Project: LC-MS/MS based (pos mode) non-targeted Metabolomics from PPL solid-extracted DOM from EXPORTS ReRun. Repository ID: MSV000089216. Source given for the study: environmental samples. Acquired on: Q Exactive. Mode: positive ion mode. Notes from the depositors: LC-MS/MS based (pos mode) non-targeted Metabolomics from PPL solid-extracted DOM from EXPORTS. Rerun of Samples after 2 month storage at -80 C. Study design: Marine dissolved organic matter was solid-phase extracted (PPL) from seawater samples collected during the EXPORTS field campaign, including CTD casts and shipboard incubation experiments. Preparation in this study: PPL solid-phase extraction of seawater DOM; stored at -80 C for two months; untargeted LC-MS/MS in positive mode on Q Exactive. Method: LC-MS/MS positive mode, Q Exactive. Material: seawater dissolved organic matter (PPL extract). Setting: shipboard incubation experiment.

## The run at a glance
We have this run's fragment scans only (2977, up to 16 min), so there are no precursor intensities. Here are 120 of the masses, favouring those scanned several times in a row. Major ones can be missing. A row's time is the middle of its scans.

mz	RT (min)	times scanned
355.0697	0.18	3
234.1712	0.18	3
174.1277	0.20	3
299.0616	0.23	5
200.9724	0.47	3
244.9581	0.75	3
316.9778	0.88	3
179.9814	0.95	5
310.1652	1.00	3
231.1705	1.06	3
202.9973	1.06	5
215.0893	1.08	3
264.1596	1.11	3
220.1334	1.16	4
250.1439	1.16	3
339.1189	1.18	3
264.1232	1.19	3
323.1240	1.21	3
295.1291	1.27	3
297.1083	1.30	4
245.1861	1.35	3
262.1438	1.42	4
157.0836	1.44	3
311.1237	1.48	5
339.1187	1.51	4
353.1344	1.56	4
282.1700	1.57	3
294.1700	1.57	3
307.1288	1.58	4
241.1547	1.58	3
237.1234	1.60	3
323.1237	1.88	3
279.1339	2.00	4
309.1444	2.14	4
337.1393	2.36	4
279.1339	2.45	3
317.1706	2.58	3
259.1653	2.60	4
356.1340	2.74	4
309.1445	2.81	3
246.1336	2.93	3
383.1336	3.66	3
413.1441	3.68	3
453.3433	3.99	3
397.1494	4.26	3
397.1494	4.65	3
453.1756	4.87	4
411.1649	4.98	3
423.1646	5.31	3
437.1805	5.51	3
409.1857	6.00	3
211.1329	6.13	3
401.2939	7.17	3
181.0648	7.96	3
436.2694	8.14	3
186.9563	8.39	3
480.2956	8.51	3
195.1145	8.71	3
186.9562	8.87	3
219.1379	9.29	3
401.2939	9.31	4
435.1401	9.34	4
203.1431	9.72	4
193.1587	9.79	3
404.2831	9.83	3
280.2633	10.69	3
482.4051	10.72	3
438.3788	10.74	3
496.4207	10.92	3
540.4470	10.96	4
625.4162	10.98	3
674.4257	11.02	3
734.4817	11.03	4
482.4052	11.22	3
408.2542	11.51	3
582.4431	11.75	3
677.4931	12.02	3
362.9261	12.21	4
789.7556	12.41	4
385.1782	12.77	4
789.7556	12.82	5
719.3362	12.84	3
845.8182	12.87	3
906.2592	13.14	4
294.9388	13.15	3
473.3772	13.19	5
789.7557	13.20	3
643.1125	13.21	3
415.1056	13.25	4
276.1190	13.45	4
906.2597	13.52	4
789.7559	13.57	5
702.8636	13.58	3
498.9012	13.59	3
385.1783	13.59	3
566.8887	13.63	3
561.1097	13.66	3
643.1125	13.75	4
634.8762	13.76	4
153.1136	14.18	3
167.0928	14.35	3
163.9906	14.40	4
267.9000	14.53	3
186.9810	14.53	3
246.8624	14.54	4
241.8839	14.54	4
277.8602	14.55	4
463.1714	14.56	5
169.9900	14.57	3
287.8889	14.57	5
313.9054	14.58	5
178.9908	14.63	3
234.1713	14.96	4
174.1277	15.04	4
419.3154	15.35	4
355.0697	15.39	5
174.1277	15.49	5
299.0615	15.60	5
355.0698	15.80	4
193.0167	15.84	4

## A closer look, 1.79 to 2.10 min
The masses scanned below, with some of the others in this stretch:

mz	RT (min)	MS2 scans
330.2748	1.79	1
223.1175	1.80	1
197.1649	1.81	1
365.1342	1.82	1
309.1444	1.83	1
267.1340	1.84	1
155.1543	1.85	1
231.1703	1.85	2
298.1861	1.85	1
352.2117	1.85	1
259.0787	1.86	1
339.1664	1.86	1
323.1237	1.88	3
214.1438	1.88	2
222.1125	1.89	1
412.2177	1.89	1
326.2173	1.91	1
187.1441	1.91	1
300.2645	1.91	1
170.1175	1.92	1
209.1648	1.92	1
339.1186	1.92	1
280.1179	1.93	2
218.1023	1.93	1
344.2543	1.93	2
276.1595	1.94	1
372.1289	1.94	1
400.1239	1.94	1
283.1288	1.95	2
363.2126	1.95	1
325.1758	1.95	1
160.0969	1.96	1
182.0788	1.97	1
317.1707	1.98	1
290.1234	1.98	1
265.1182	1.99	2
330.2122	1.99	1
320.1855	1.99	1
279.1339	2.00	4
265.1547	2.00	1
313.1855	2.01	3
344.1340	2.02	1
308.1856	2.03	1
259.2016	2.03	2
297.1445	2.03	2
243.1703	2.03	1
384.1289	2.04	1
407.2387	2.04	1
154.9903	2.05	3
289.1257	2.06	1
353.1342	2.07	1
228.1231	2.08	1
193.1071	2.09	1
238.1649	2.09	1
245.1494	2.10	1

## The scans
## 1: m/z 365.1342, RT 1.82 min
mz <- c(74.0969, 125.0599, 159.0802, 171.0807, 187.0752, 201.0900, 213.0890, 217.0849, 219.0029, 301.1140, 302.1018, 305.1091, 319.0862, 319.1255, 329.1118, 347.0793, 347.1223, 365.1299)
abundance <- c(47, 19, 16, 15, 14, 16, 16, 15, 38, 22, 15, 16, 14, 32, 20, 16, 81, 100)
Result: Best ion formula, uncertain: C17H21N2O7+.

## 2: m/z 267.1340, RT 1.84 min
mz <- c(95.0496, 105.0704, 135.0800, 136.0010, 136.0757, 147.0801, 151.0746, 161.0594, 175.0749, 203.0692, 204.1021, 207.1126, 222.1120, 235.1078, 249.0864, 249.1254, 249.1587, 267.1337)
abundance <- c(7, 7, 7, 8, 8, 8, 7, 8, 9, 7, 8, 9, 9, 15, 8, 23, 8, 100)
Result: Ion formula C13H19N2O4+; adduct and structure open.
Assigned peaks: 95.0496 C6H7O+; 105.0704 C8H9+; 135.0800 C9H11O+; 136.0757 C8H10NO+; 147.0801 C10H11O+; 161.0594 C10H9O2+; 175.0749 C11H11O2+ (loss of C2H8N2O2); 204.1021 C12H14NO2+ (loss of CH5NO2); 207.1126 C11H15N2O2+ (loss of C2H4O2); 222.1120 C12H16NO3+ (loss of CH3NO); 235.1078 C12H15N2O3+ (loss of CH4O); 267.1337 precursor

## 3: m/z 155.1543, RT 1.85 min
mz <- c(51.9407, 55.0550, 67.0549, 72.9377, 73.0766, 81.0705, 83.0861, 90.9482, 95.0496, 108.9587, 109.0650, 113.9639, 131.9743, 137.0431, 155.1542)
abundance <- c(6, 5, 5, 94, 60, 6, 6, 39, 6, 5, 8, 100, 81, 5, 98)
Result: Best ion formula, uncertain: C9H19N2+. The call may need more than this one scan. Some main peaks are unassigned, so the spectrum may be mixed.

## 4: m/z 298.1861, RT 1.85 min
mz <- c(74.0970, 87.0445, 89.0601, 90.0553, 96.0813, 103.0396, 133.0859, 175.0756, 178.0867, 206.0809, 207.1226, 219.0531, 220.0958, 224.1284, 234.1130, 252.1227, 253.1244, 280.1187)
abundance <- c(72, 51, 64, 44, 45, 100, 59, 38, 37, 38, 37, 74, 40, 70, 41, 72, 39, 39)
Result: Best ion formula, uncertain: C12H28NO7+. The call may need more than this one scan.

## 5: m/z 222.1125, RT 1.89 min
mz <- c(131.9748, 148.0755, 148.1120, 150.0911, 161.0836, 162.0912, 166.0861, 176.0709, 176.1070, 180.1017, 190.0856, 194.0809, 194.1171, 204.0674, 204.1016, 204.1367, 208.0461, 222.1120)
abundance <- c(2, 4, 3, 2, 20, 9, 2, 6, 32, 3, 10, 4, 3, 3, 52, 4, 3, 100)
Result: C12H16NO3+; most likely C12H15NO3 as [M+H]+. No structure assigned.
Assigned peaks: 148.0755 C9H10NO+ (loss of C3H6O2); 148.1120 C10H14N+ (loss of C2H2O3); 150.0911 C9H12NO+ (loss of C3H4O2); 161.0836 C10H11NO+•; 162.0912 C10H12NO+ (loss of C2H4O2); 166.0861 C9H12NO2+ (loss of C3H4O); 176.0709 C10H10NO2+ (loss of C2H6O); 176.1070 C11H14NO+ (loss of CH2O2); 180.1017 C10H14NO2+ (loss of C2H2O); 194.0809 C10H12NO3+ (loss of C2H4); 194.1171 C11H16NO2+ (loss of CO); 204.1016 C12H14NO2+ (loss of H2O); 222.1120 precursor

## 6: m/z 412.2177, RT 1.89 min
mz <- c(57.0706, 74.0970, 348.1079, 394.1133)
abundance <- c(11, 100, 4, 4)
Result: Formula candidates: C17H34NO10+, score 0.34. Small ions: 74.0970 C4H12N+.

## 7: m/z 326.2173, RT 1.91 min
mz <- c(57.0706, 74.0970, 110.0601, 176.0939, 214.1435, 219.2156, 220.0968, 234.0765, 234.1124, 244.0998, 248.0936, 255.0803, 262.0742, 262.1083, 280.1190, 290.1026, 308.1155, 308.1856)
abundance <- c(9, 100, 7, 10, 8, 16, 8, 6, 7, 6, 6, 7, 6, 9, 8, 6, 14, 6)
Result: Small ions: 110.0601 C6H8NO+, 74.0970 C4H12N+.

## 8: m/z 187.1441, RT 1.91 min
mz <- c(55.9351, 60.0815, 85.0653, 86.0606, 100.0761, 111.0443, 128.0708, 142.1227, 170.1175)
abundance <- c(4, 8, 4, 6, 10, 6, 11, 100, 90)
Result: [M+H]+ of C9H18N2O2; best candidate, uncertain: N'-propylhexanediamide, CCCNC(=O)CCCCC(N)=O. Class: Fatty Acyls.
Assigned peaks: 60.0815 C3H10N+; 85.0653 C5H9O+; 86.0606 C4H8NO+; 100.0761 C5H10NO+ (loss of C4H9NO); 128.0708 C6H10NO2+ (loss of C3H9N); 142.1227 C8H16NO+ (loss of CH3NO); 170.1175 C9H16NO2+ (loss of NH3)
Structure candidates for C9H18N2O2 [M+H]+, most likely first: 57% N'-propylhexanediamide, CCCNC(=O)CCCCC(N)=O; 43% other

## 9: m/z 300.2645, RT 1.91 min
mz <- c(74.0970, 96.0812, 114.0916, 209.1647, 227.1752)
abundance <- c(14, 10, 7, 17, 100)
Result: Best ion formula, uncertain: C16H34N3O2+.
Assigned peaks: 74.0970 C4H12N+; 96.0812 C6H10N+; 114.0916 C6H12NO+; 227.1752 C12H23N2O2+ (loss of C4H11N)

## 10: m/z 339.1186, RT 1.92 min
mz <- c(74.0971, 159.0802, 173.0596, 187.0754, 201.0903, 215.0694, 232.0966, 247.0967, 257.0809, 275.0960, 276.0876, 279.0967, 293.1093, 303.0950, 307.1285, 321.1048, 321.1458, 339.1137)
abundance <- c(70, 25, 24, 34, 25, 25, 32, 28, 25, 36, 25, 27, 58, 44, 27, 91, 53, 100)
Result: C15H19N2O7+; most likely C15H18N2O7 as [M+H]+. No structure assigned. This scan alone may not settle the call.
Assigned peaks: 74.0971 C4H12N+; 159.0802 C11H11O+; 173.0596 C11H9O2+; 187.0754 C12H11O2+; 232.0966 C13H14NO3+; 247.0967 C14H15O4+ (loss of CH4N2O3); 276.0876 C14H14NO5+ (loss of CH5NO2)
Structure candidates for C15H18N2O7 [M+H]+, most likely first: 10% COc1cc(N2C(=O)NC(CCC(=O)O)C2=O)cc(OC)c1OC; 90% other

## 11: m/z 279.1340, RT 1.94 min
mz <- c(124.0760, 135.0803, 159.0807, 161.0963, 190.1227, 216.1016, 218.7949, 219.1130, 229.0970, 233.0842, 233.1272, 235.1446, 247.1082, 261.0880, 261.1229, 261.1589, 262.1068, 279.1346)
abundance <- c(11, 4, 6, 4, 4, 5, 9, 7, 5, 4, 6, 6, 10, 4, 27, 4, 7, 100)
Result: Ion formula C14H19N2O4+; adduct and structure open.
Assigned peaks: 124.0760 C7H10NO+; 135.0803 C9H11O+; 159.0807 C11H11O+; 161.0963 C11H13O+; 190.1227 C12H16NO+ (loss of C2H3NO3); 216.1016 C13H14NO2+ (loss of CH5NO2); 219.1130 C12H15N2O2+ (loss of C2H4O2); 229.0970 C13H13N2O2+; 235.1446 C13H19N2O2+ (loss of CO2); 247.1082 C13H15N2O3+ (loss of CH4O); 279.1346 precursor

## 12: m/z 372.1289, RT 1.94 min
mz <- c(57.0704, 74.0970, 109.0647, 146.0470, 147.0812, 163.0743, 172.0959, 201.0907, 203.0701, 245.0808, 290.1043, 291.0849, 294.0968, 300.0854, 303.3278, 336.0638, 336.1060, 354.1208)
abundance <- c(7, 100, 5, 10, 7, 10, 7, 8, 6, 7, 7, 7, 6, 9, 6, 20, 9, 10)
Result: Best ion formula, uncertain: C16H22NO9+. This scan alone may not settle the call.
Assigned peaks: 57.0704 C4H9+; 109.0647 C7H9O+; 147.0812 C10H11O+; 201.0907 C13H13O2+; 203.0701 C12H11O3+; 245.0808 C14H13O4+

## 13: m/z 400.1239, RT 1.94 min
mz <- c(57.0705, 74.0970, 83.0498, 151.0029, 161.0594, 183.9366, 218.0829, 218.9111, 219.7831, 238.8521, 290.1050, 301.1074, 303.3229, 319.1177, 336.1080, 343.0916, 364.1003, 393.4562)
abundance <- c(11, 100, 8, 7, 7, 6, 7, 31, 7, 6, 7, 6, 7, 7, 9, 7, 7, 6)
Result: Small ions: 74.0970 C4H12N+.

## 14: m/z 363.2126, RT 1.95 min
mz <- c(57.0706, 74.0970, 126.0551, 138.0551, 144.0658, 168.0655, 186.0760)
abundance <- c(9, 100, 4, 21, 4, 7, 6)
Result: Formula candidates: C16H31N2O7+, score 0.67. Assuming C16H31N2O7+: assigned ions: 186.0760 C8H12NO4+, 168.0655 C8H10NO3+, 144.0658 C6H10NO3+, 138.0551 C7H8NO2+, 126.0551 C6H8NO2+, 74.0970 C4H12N+, 57.0706 C4H9+.

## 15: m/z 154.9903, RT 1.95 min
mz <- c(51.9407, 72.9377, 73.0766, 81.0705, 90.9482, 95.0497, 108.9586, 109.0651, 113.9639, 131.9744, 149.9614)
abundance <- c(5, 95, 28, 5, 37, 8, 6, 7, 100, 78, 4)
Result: Likely inorganic or metal-containing ion.

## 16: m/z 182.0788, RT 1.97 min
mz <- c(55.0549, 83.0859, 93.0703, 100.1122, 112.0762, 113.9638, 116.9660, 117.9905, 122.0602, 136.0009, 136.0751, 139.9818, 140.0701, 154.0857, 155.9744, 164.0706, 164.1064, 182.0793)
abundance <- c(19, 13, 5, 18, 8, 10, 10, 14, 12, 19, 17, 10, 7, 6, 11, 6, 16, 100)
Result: Ion formula C7H13NNaO3+; adduct and structure open. This ion alone may not settle the call.

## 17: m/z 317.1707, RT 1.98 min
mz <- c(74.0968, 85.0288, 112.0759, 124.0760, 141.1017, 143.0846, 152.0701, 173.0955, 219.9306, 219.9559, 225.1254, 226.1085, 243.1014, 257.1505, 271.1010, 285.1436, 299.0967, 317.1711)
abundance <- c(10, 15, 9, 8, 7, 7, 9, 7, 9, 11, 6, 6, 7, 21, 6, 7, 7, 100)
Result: Ion formula C14H25N2O6+; adduct and structure open. Class: Carboxylic acids and derivatives. This scan alone may not settle the call.
Assigned peaks: 74.0968 C4H12N+; 85.0288 C4H5O2+; 112.0759 C6H10NO+; 124.0760 C7H10NO+; 141.1017 C7H13N2O+; 152.0701 C8H10NO2+; 173.0955 C12H13O+; 226.1085 C11H16NO4+ (loss of C3H9NO2); 257.1505 C12H21N2O4+ (loss of C2H4O2); 317.1711 precursor

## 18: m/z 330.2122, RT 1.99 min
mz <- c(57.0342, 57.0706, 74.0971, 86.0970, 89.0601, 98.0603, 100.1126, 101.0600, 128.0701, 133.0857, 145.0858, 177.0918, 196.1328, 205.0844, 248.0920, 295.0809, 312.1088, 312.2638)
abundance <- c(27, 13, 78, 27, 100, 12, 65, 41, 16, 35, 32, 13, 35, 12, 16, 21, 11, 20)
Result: Small ions: 101.0600 C5H9O2+, 100.1126 C6H14N+, 98.0603 C5H8NO+, 89.0601 C4H9O2+, 86.0970 C5H12N+, 74.0971 C4H12N+. Commonly read as 89.0601 (polyethylene glycol unit), 86.0970 (leucine or isoleucine immonium), though other structures fit.

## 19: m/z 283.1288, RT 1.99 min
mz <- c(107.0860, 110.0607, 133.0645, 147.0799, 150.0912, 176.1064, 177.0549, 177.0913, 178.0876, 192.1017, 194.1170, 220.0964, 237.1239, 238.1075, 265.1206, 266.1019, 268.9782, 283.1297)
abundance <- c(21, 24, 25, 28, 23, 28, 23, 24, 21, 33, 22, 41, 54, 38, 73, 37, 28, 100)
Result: Best ion formula, uncertain: C13H19N2O5+.
Assigned peaks: 107.0860 C8H11+; 110.0607 C6H8NO+; 133.0645 C9H9O+; 147.0799 C10H11O+; 150.0912 C9H12NO+; 176.1064 C11H14NO+; 177.0549 C10H9O3+; 177.0913 C11H13O2+; 178.0876 C10H12NO2+; 192.1017 C11H14NO2+ (loss of C2H5NO3); 194.1170 C11H16NO2+ (loss of C2H3NO3); 220.0964 C12H14NO3+ (loss of CH5NO2); 237.1239 C12H17N2O3+ (loss of CH2O2); 238.1075 C12H16NO4+ (loss of CH3NO); 266.1019 C13H16NO5+ (loss of NH3); 283.1297 precursor

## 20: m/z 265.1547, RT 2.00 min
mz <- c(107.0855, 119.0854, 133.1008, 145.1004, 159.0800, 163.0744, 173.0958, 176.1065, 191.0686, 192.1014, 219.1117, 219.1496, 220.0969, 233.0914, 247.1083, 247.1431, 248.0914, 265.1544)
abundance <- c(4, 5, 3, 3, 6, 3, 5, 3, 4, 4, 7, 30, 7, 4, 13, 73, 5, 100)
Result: Ion formula C14H21N2O3+; adduct and structure open. This scan alone may not settle the call.

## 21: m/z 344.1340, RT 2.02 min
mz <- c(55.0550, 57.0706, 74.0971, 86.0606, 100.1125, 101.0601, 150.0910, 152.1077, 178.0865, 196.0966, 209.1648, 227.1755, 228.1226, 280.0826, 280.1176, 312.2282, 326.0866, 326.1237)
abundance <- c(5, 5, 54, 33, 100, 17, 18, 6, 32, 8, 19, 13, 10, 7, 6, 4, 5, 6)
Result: Best ion formula, uncertain: C15H22NO8+.
Assigned peaks: 55.0550 C4H7+; 57.0706 C4H9+; 74.0971 C4H12N+; 86.0606 C4H8NO+; 100.1125 C6H14N+; 101.0601 C5H9O2+; 150.0910 C9H12NO+; 152.1077 C9H14NO+; 178.0865 C10H12NO2+; 196.0966 C10H14NO3+; 228.1226 C11H18NO4+; 280.0826 C13H14NO6+; 280.1176 C14H18NO5+ (loss of CH2O2 + H2O); 326.1237 C15H20NO7+ (loss of H2O)

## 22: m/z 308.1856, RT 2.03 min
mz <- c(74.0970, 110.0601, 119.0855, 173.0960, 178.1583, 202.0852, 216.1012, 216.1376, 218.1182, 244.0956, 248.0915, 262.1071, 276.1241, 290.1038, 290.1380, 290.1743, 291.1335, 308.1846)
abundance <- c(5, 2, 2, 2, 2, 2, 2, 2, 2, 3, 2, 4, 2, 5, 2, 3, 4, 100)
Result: C17H26NO4+; most likely C17H25NO4 as [M+H]+. No structure assigned.

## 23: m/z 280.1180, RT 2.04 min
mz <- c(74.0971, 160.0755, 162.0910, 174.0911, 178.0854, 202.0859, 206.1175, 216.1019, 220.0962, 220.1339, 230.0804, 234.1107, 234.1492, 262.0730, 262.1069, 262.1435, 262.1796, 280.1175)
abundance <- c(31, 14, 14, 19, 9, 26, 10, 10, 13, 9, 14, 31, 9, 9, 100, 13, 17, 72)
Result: Ion formula C14H18NO5+; adduct and structure open.

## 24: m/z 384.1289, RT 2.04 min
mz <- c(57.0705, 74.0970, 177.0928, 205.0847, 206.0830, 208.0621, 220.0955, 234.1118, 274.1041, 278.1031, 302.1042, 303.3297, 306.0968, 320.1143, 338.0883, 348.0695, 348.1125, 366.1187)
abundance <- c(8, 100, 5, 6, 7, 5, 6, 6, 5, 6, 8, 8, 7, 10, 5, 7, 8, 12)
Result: Best ion formula, uncertain: C17H22NO9+. This scan alone may not settle the call.
Assigned peaks: 57.0705 C4H9+; 74.0970 C4H12N+; 278.1031 C14H16NO5+; 320.1143 C16H18NO6+ (loss of CH2O2 + H2O); 338.0883 C15H16NO8+ (loss of C2H6O); 366.1187 C17H20NO8+ (loss of H2O)

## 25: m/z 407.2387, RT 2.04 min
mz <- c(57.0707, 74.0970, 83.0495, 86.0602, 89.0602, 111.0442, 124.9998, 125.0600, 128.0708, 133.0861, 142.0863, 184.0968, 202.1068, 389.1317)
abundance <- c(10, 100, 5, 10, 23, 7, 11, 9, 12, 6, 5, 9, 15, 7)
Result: Best ion formula, uncertain: C18H35N2O8+. This ion alone may not settle the call.
Assigned peaks: 57.0707 C4H9+; 74.0970 C4H12N+; 83.0495 C5H7O+; 86.0602 C4H8NO+; 89.0602 C4H9O2+; 111.0442 C6H7O2+; 125.0600 C7H9O2+; 128.0708 C6H10NO2+; 133.0861 C6H13O3+; 142.0863 C7H12NO2+; 184.0968 C9H14NO3+; 202.1068 C9H16NO4+

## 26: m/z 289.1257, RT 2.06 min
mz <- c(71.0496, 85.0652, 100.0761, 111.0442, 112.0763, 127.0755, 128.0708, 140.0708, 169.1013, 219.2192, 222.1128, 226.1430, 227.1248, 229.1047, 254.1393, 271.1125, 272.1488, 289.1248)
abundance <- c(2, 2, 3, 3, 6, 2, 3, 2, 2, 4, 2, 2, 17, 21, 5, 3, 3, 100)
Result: Best ion formula, uncertain: C11H22NaO7+. This ion alone may not settle the call.

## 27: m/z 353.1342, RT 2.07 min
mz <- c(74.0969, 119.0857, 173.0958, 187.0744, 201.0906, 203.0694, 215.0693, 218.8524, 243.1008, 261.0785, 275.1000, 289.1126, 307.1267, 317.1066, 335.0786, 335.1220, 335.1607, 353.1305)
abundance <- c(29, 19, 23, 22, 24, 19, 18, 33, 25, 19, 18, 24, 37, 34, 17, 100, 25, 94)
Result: Small ions: 119.0857 C9H11+, 74.0969 C4H12N+.

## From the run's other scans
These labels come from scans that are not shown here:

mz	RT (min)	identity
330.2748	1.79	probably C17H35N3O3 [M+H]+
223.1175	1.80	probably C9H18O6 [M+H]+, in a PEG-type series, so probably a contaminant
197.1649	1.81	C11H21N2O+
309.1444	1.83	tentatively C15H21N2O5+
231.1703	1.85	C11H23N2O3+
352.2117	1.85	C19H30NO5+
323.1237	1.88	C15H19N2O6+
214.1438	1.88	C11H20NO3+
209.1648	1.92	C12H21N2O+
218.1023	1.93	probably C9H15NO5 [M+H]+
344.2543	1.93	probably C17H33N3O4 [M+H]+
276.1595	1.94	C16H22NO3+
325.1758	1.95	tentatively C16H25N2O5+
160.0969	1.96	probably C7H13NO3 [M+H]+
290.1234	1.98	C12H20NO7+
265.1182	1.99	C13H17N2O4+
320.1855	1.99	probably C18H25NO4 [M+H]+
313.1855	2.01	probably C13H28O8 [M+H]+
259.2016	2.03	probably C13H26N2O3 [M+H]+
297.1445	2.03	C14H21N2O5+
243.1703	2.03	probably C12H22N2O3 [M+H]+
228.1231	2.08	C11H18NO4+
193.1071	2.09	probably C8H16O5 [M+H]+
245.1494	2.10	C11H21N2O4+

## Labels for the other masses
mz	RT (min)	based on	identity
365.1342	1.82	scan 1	tentatively C17H21N2O7+
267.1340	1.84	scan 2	C13H19N2O4+
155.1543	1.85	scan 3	tentatively C9H19N2+ (the spectrum may be mixed)
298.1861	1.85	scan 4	tentatively C12H28NO7+
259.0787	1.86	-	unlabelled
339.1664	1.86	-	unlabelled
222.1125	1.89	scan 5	probably C12H15NO3 [M+H]+
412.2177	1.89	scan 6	unlabelled
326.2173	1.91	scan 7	unlabelled
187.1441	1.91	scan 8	tentatively N'-propylhexanediamide, C9H18N2O2 [M+H]+, usually a lab contaminant
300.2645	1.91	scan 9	tentatively C16H34N3O2+
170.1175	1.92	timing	probably [M+H-NH3]+ of the molecule that gives 187.1441 (tentatively N'-propylhexanediamide), usually a lab contaminant
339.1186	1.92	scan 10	probably C15H18N2O7 [M+H]+
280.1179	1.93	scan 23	probably C14H18NO5+
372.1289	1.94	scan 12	tentatively C16H22NO9+
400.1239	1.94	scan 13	unlabelled
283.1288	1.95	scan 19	tentatively C13H19N2O5+
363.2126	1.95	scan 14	unlabelled
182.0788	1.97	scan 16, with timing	probably [M+Na]+ of the molecule that gives 160.0969 (C7H13NO3)
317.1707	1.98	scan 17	probably C14H25N2O6+
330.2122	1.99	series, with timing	probably [M+NH4]+ of the molecule that gives 313.1855 (C13H28O8)
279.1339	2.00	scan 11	C14H19N2O4+
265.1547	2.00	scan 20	probably C14H21N2O3+
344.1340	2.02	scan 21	tentatively C15H22NO8+
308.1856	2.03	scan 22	probably C17H25NO4 [M+H]+
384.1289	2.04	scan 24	tentatively C17H22NO9+
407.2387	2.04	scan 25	tentatively C18H35N2O8+
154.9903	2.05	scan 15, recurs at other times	probably an inorganic or metal-containing ion (perhaps background, or a peak's tail)
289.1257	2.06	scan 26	tentatively C11H22NaO7+
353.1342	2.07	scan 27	unlabelled
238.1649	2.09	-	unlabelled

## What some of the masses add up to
- At 1.91 min, 2 masses probably come from one molecule, tentatively N'-propylhexanediamide (C9H18N2O2), usually a lab contaminant: 187.1441 [M+H]+ and 170.1175 [M+H-NH3]+.
- At 1.96 min, 2 masses probably come from one molecule, C7H13NO3: 160.0969 [M+H]+ and 182.0788 [M+Na]+.
- At 2.01 min, 2 masses probably come from one molecule, C13H28O8: 313.1855 [M+H]+ and 330.2122 [M+NH4]+.